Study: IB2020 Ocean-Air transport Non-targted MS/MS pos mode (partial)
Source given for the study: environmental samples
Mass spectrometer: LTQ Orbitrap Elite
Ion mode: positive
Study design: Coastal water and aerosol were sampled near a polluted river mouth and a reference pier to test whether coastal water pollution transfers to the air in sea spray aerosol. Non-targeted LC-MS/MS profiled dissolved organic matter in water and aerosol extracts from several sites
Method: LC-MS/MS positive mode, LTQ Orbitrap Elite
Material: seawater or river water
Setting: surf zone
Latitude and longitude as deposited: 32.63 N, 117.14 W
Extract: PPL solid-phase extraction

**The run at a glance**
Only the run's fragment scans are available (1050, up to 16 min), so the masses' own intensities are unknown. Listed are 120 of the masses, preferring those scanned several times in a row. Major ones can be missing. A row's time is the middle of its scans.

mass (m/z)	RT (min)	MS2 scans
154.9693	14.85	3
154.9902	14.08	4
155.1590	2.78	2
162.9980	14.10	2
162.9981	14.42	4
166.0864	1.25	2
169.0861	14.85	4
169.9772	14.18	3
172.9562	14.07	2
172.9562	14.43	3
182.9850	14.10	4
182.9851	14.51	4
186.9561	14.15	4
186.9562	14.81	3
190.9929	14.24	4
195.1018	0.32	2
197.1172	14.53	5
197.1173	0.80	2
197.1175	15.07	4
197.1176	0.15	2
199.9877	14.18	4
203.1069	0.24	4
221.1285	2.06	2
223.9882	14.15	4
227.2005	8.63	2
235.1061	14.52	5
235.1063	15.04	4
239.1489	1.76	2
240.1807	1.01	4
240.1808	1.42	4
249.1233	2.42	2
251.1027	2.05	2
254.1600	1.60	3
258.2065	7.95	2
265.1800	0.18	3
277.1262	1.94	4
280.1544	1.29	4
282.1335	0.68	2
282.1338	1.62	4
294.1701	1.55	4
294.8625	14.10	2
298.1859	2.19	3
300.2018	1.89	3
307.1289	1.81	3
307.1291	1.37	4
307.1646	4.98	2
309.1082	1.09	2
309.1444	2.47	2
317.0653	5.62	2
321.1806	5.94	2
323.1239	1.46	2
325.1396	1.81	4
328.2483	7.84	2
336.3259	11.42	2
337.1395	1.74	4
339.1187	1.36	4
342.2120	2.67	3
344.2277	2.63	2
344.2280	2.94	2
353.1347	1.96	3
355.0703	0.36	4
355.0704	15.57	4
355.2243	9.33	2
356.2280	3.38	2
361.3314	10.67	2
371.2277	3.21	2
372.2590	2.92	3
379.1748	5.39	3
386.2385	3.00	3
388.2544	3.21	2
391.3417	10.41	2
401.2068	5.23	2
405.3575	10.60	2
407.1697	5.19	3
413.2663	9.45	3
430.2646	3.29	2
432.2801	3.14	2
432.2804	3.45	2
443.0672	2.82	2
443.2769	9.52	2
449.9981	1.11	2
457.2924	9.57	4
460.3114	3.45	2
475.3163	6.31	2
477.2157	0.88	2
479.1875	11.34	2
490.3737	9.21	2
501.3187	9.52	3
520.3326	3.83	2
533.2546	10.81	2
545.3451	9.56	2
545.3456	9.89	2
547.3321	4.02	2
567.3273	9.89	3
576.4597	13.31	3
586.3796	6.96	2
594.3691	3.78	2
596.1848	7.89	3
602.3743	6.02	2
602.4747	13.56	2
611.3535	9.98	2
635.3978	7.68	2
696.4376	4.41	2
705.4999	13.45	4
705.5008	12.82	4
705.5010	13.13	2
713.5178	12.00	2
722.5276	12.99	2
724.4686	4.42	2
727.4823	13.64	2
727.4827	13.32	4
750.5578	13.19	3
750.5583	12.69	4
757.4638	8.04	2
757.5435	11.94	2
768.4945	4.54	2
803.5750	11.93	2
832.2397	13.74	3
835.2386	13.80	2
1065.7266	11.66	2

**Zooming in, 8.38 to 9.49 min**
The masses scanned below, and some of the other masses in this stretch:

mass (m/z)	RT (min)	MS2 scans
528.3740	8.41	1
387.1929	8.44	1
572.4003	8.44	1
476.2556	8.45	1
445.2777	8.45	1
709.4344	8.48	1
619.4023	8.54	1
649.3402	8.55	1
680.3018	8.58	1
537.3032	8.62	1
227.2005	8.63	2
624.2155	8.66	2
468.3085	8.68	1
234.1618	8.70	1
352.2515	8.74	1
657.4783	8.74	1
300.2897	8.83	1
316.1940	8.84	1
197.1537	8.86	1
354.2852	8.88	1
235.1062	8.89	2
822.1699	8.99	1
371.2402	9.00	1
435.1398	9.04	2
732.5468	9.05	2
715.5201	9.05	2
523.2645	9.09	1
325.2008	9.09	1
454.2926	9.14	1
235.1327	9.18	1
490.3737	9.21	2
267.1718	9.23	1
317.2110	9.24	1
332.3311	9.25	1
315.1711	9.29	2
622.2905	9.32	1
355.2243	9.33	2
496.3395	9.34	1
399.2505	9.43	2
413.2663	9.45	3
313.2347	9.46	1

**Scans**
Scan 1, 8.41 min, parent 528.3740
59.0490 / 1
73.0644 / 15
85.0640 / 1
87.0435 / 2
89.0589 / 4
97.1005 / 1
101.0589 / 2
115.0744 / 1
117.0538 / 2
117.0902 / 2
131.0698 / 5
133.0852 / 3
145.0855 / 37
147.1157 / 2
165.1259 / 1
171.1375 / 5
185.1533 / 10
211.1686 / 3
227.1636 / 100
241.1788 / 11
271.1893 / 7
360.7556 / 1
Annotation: Likely formula C25H50O10 ([M+NH4]+, ion C25H54NO10+). A better scan would help confirm this.
Peak assignments:
- 73.0644: C4H9O+
- 89.0589: C4H9O2+
- 131.0698: C6H11O3+
- 145.0855: C7H13O3+
- 171.1375: C10H19O2+
- 185.1533: C11H21O2+
- 227.1636: C13H23O3+
- 241.1788: C14H25O3+
- 271.1893: C15H27O4+

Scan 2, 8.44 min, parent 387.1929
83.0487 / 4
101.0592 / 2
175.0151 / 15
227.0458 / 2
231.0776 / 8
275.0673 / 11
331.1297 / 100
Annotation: Ion formula probably C21H32KO4+. This ion alone may not settle the call.
Peak assignments:
- 175.0151: C8H8KO2+
- 231.0776: C12H16KO2+
- 275.0673: C13H16KO4+
- 331.1297: C17H24KO4+ (C4H8 lost)

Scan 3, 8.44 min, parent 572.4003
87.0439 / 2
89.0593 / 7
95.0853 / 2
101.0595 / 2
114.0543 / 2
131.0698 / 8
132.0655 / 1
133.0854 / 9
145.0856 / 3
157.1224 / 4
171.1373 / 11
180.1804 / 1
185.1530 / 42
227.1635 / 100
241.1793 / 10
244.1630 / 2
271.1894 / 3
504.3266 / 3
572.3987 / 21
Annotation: Ion formula probably C27H58NO11+. This spectrum alone may not be enough to confirm it.
Peak assignments:
- 89.0593: C4H9O2+
- 131.0698: C6H11O3+
- 133.0854: C6H13O3+
- 171.1373: C10H19O2+
- 185.1530: C11H21O2+
- 227.1635: C13H23O3+
- 241.1793: C14H25O3+
- 572.3987: precursor

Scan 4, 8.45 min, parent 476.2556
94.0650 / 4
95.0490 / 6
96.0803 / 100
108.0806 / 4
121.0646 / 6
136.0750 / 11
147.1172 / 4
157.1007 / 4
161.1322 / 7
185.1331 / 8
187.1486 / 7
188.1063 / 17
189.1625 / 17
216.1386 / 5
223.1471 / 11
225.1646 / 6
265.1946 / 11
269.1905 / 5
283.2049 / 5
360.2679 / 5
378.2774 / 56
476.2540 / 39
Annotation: Neutral losses: H3PO4 to 378.2774. By mass alone: 161.1322 C12H17+, 136.0750 C8H10NO+, 121.0646 C8H9O+, 96.0803 C6H10N+, 95.0490 C6H7O+. No formula scored well. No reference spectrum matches.

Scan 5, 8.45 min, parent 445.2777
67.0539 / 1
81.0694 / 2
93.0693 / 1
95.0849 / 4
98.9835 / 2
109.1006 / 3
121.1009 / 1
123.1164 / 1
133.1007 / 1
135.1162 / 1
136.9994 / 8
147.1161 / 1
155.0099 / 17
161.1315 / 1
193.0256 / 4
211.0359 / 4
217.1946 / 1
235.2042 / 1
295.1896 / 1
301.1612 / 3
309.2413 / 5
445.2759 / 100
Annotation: By mass alone: 161.1315 C12H17+, 147.1161 C11H15+, 135.1162 C10H15+, 133.1007 C10H13+, 123.1164 C9H15+, 121.1009 C9H13+, 109.1006 C8H13+, 95.0849 C7H11+, 93.0693 C7H9+, 81.0694 C6H9+, 67.0539 C5H7+. No formula scored well. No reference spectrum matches.

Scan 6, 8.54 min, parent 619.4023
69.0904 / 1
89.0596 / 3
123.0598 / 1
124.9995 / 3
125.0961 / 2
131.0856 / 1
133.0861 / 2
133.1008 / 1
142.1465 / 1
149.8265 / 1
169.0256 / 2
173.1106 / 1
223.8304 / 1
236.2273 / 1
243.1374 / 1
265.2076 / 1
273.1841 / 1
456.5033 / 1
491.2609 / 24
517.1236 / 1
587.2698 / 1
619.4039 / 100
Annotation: The ion is C30H60NaO11+. This ion alone may not settle the call.

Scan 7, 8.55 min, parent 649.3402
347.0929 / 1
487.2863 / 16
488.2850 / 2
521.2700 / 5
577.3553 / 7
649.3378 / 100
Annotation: Likely formula C29H54O14 ([M+Na]+, ion C29H54NaO14+). Likely class: Glycerolipids.
Peak assignments:
- 347.0929: C12H20NaO10+
- 487.2863: C23H44NaO9+
- 649.3378: precursor

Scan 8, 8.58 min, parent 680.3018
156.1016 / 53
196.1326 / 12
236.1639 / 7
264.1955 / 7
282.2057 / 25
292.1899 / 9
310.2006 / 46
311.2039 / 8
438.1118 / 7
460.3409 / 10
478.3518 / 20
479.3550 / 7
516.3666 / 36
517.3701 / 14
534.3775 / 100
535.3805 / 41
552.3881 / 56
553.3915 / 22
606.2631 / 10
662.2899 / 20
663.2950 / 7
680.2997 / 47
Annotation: Neutral losses: H2O to 662.2899. By mass alone: 156.1016 C8H14NO2+. No formula scored well. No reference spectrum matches.

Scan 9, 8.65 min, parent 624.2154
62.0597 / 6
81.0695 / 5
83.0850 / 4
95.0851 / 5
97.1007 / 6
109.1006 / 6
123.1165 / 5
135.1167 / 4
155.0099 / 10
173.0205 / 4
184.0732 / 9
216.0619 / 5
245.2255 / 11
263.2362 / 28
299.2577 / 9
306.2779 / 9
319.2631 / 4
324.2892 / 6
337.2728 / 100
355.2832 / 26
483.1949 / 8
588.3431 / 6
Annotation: By mass alone: 123.1165 C9H15+, 109.1006 C8H13+, 97.1007 C7H13+, 95.0851 C7H11+, 62.0597 C2H8NO+. No formula scored well. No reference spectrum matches.

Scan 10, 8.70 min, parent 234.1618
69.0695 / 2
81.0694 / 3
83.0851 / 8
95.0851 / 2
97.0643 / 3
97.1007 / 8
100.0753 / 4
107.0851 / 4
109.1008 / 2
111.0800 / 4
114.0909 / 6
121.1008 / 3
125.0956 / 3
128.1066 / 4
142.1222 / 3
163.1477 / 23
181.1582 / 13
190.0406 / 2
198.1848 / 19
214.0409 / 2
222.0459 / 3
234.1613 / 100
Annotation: Ion formula probably C12H25ClNO+.
Peak assignments:
- 69.0695: C5H9+
- 81.0694: C6H9+
- 83.0851: C6H11+
- 95.0851: C7H11+
- 97.0643: C6H9O+
- 97.1007: C7H13+
- 100.0753: C5H10NO+
- 107.0851: C8H11+
- 109.1008: C8H13+
- 111.0800: C7H11O+
- 114.0909: C6H12NO+
- 121.1008: C9H13+
- 125.0956: C8H13O+
- 128.1066: C7H14NO+
- 142.1222: C8H16NO+ (C4H9Cl lost)
- 198.1848: C12H24NO+ (HCl lost)
- 234.1613: precursor

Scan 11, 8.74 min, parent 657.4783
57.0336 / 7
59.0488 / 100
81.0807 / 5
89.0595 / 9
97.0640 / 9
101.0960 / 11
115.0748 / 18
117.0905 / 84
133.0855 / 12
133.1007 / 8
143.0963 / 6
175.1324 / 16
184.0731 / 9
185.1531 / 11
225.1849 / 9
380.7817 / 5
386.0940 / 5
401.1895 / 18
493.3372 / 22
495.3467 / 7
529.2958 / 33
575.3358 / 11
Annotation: Likely PPG (11), CC(O)COC(C)COC(C)COC(C)COC(C)COC(C)COC(C)COC(C)COC(C)COC(C)COC(C)CO (C33H68O12, [M+H]+). Likely class: Organooxygen compounds.
Peak assignments:
- 57.0336: C3H5O+
- 59.0488: C3H7O+
- 89.0595: C4H9O2+
- 97.0640: C6H9O+
- 101.0960: C6H13O+
- 115.0748: C6H11O2+
- 117.0905: C6H13O2+
- 133.0855: C6H13O3+
- 133.1007: C10H13+
- 175.1324: C9H19O3+
- 185.1531: C11H21O2+
- 225.1849: C14H25O2+
Possible structures for C33H68O12 [M+H]+ (probability):
- PPG (11), CC(O)COC(C)COC(C)COC(C)COC(C)COC(C)COC(C)COC(C)COC(C)COC(C)COC(C)CO: 0.83
- something else: 0.17

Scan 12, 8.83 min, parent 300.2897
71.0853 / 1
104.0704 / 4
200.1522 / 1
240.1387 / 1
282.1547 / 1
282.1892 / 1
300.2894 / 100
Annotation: Likely formula C18H37NO2 ([M+H]+, ion C18H38NO2+).
Peak assignments:
- 71.0853: C5H11+
- 104.0704: C4H10NO2+
- 300.2894: precursor
Possible structures (probability):
- tetradecyl 4-aminobutanoate, CCCCCCCCCCCCCCOC(=O)CCCN as [M+H]+: 0.13
- carboxymethyl-dimethyl-tetradecylazanium, CCCCCCCCCCCCCC[N+](C)(C)CC(=O)O as [M]+: 0.03
- laurcetium, CCCCCCCCCCCC[N+](C)(C)CC(=O)OCC as [M]+: 0.03
- something else: 0.81

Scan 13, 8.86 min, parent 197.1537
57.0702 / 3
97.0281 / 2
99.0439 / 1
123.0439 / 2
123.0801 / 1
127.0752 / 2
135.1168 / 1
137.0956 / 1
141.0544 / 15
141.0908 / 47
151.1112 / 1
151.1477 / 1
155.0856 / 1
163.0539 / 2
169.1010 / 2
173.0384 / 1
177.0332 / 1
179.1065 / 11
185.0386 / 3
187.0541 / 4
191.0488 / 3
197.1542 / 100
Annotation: Likely formula C12H20O2 ([M+H]+, ion C12H21O2+). A better scan would help confirm this.
Peak assignments:
- 57.0702: C4H9+
- 141.0908: C8H13O2+ (C4H8 lost)
- 197.1542: precursor
Possible structures for C12H20O2 [M+H]+ (probability):
- 2-tert-butyl-5,5-dimethylcyclohexane-1,3-dione, CC1(C)CC(=O)C(C(C)(C)C)C(=O)C1: 0.11
- something else: 0.89

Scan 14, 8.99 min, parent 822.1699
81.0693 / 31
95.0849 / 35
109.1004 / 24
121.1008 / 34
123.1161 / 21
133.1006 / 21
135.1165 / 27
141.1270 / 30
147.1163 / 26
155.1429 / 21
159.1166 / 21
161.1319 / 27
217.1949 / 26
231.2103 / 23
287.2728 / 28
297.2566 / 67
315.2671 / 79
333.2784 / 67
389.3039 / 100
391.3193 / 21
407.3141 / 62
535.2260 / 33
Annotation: By mass alone: 161.1319 C12H17+, 159.1166 C12H15+, 155.1429 C10H19O+, 147.1163 C11H15+, 141.1270 C9H17O+, 135.1165 C10H15+, 133.1006 C10H13+, 123.1161 C9H15+, 121.1008 C9H13+, 109.1004 C8H13+, 95.0849 C7H11+, 81.0693 C6H9+. No formula scored well. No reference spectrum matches.

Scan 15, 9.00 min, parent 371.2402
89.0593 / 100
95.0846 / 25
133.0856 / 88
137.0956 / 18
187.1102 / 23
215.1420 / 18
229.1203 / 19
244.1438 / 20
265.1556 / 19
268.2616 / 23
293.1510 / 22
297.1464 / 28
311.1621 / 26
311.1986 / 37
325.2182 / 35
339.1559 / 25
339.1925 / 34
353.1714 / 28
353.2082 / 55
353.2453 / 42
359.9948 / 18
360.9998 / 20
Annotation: By mass alone: 137.0956 C9H13O+, 133.0856 C6H13O3+, 89.0593 C4H9O2+. Possible markers: 133.0856 (polyethylene glycol unit), 89.0593 (polyethylene glycol unit). No formula scored well. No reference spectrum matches.

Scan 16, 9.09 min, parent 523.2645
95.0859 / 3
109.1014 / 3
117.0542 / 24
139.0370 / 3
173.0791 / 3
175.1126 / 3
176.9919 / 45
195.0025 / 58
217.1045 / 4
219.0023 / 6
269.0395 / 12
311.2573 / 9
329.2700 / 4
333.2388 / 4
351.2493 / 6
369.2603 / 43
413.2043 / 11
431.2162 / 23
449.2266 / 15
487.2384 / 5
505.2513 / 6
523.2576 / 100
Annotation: Neutral losses: H2O to 505.2513. By mass alone: 117.0542 C5H9O3+. No formula scored well. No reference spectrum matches.

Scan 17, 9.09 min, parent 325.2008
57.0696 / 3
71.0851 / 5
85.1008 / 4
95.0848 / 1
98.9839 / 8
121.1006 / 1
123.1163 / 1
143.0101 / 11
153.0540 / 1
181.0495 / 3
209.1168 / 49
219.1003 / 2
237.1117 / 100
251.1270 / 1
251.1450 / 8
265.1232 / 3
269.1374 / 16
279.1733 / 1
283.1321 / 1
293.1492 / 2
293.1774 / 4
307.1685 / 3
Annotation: Likely formula C18H28O5 ([M+H]+, ion C18H29O5+). A better scan would help confirm this.
Peak assignments:
- 71.0851: C5H11+
- 85.1008: C6H13+
- 209.1168: C12H17O3+
- 237.1117: C13H17O4+ (C5H12O lost)
- 269.1374: C14H21O5+ (C4H8 lost)

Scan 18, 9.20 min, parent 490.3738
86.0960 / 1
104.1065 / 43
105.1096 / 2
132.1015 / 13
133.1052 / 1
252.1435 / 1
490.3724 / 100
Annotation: [M+H]+ of C26H51NO7; probably LDGCC 16:0, CCCCCCCCCCCCCCCC(=O)OCC(O)COC(OCC[N+](C)(C)C)C(=O)[O-] or a near isomer.
Peak assignments:
- 104.1065: C5H14NO+
- 132.1015: C6H14NO2+
- 490.3724: precursor

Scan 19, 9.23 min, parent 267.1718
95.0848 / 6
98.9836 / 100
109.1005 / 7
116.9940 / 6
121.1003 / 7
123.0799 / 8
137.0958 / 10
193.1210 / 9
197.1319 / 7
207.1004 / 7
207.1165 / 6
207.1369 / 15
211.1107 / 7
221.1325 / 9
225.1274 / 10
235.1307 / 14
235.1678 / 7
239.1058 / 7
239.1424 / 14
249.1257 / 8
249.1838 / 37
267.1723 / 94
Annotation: Likely formula C12H27O4P ([M+H]+, ion C12H28O4P+). Likely class: Organic phosphoric acids and derivatives.
Peak assignments:
- 95.0848: C7H11+
- 98.9836: H4O4P+
- 109.1005: C8H13+
- 121.1003: C9H13+
- 123.0799: C8H11O+
- 137.0958: C9H13O+
- 267.1723: precursor
Possible structures for C12H27O4P [M+H]+ (probability):
- Tributyl phosphate, CCCCOP(=O)(OCCCC)OCCCC: 0.43
- Triisobutyl phosphate, CC(C)COP(=O)(OCC(C)C)OCC(C)C: 0.04
- something else: 0.53

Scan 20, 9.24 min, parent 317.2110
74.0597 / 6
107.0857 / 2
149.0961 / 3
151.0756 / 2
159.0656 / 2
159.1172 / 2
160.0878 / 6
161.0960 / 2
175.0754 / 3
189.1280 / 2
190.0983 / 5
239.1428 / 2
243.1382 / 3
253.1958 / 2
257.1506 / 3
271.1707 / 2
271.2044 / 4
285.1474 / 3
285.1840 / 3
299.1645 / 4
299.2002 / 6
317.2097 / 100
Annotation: Likely formula C20H28O3 ([M+H]+, ion C20H29O3+).
Peak assignments:
- 107.0857: C8H11+
- 149.0961: C10H13O+
- 151.0756: C9H11O2+
- 159.1172: C12H15+
- 160.0878: C11H12O+•
- 161.0960: C11H13O+
- 175.0754: C11H11O2+
- 190.0983: C12H14O2+•
- 239.1428: C17H19O+
- 243.1382: C16H19O2+ (C4H10O lost)
- 271.2044: C19H27O+ (CH2O2 lost)
- 285.1840: C19H25O2+ (CH4O lost)
- 299.2002: C20H27O2+ (H2O lost)
- 317.2097: precursor

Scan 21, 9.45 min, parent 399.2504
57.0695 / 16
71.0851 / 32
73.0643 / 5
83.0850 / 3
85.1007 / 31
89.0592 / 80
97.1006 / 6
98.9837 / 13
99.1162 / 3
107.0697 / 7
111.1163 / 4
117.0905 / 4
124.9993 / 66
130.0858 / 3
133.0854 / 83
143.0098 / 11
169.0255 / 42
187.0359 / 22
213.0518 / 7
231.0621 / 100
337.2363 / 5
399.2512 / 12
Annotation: [M+H]+ of C18H39O7P; a weak lead is 2-[2-(2-dodecoxyethoxy)ethoxy]ethyl dihydrogen phosphate, CCCCCCCCCCCCOCCOCCOCCOP(=O)(O)O or something close to it. Likely class: Organic phosphoric acids and derivatives.
Peak assignments:
- 57.0695: C4H9+
- 71.0851: C5H11+
- 73.0643: C4H9O+
- 85.1007: C6H13+
- 89.0592: C4H9O2+
- 97.1006: C7H13+
- 98.9837: H4O4P+
- 107.0697: C4H11O3+
- 117.0905: C6H13O2+
- 124.9993: C2H6O4P+
- 133.0854: C6H13O3+
- 143.0098: C2H8O5P+
- 169.0255: C4H10O5P+
- 187.0359: C4H12O6P+
- 213.0518: C6H14O6P+
- 231.0621: C6H16O7P+
- 399.2512: precursor
Possible structures for C18H39O7P [M+H]+ (probability):
- 2-[2-(2-dodecoxyethoxy)ethoxy]ethyl dihydrogen phosphate, CCCCCCCCCCCCOCCOCCOCCOP(=O)(O)O: 0.39
- something else: 0.61

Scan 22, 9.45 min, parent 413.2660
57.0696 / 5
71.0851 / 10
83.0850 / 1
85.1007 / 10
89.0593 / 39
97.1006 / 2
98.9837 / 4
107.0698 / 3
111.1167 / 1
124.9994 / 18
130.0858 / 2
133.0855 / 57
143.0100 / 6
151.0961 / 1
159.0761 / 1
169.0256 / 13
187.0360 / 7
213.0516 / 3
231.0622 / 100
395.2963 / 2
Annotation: [M+H]+ of C19H41O7P; a weak lead is 2-[2-(2-tridecoxyethoxy)ethoxy]ethyl dihydrogen phosphate, CCCCCCCCCCCCCOCCOCCOCCOP(=O)(O)O or something close to it. Likely class: Organic phosphoric acids and derivatives.
Peak assignments:
- 57.0696: C4H9+
- 71.0851: C5H11+
- 85.1007: C6H13+
- 89.0593: C4H9O2+
- 98.9837: H4O4P+
- 124.9994: C2H6O4P+
- 133.0855: C6H13O3+
- 143.0100: C2H8O5P+
- 169.0256: C4H10O5P+
- 187.0360: C4H12O6P+
- 231.0622: C6H16O7P+
Possible structures for C19H41O7P [M+H]+ (probability):
- 2-[2-(2-tridecoxyethoxy)ethoxy]ethyl dihydrogen phosphate, CCCCCCCCCCCCCOCCOCCOCCOP(=O)(O)O: 0.37
- CC(C)CCCCCCCCCCOCCOCCOCCOP(=O)(O)O: 0.23
- CCCCCCCCCCCCCOP(=O)(O)OCCOCCOCCO: 0.03
- something else: 0.37

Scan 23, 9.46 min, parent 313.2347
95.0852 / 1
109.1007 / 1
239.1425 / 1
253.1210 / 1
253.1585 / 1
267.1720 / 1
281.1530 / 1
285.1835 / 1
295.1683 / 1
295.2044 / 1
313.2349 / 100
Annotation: Ion formula probably C16H34NaO4+. This ion alone may not settle the call.

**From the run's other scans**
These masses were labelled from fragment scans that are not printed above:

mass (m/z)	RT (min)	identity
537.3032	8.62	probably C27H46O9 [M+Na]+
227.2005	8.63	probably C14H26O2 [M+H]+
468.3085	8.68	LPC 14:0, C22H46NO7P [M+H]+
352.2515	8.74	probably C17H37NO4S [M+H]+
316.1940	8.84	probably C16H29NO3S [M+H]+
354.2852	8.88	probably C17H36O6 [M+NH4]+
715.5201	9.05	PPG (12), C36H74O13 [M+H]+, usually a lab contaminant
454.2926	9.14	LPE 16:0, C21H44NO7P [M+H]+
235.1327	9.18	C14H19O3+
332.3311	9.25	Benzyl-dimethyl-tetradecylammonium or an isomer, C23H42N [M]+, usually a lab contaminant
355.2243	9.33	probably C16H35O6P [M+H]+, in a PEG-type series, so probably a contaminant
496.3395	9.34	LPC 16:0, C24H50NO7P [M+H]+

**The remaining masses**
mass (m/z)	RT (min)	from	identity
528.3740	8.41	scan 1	probably C25H50O10 [M+NH4]+
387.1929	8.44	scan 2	tentatively C21H32KO4+
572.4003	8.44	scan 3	tentatively C27H58NO11+
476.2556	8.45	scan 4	unknown
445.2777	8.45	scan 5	unknown
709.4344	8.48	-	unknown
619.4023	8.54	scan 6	probably C30H60NaO11+
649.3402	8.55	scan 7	probably C29H54O14 [M+Na]+
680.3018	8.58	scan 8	unknown
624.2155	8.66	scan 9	unknown
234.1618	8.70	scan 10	tentatively C12H25ClNO+
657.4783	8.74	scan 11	likely PPG (11), C33H68O12 [M+H]+, usually a lab contaminant
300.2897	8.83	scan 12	probably C18H37NO2 [M+H]+
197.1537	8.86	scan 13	probably C12H20O2 [M+H]+
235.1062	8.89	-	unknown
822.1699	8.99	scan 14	unknown
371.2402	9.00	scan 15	unknown
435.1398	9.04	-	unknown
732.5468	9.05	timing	probably [M+NH4]+ of the molecule that gives 715.5201 (PPG (12)), usually a lab contaminant
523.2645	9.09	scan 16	unknown
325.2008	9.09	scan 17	probably C18H28O5 [M+H]+
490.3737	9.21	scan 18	likely LDGCC 16:0 or an isomer, C26H51NO7 [M+H]+
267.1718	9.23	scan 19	probably C12H27O4P [M+H]+
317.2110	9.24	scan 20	probably C20H28O3 [M+H]+
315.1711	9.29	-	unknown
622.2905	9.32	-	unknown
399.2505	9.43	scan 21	tentatively 2-[2-(2-dodecoxyethoxy)ethoxy]ethyl dihydrogen phosphate or an isomer, C18H39O7P [M+H]+, usually a lab contaminant
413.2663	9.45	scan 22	tentatively 2-[2-(2-tridecoxyethoxy)ethoxy]ethyl dihydrogen phosphate or an isomer, C19H41O7P [M+H]+, usually a lab contaminant
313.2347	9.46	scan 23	tentatively C16H34NaO4+

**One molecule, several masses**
- At 9.05 min, 2 masses probably come from one molecule, PPG (12) (C36H74O13), usually a lab contaminant: 715.5201 [M+H]+ and 732.5468 [M+NH4]+.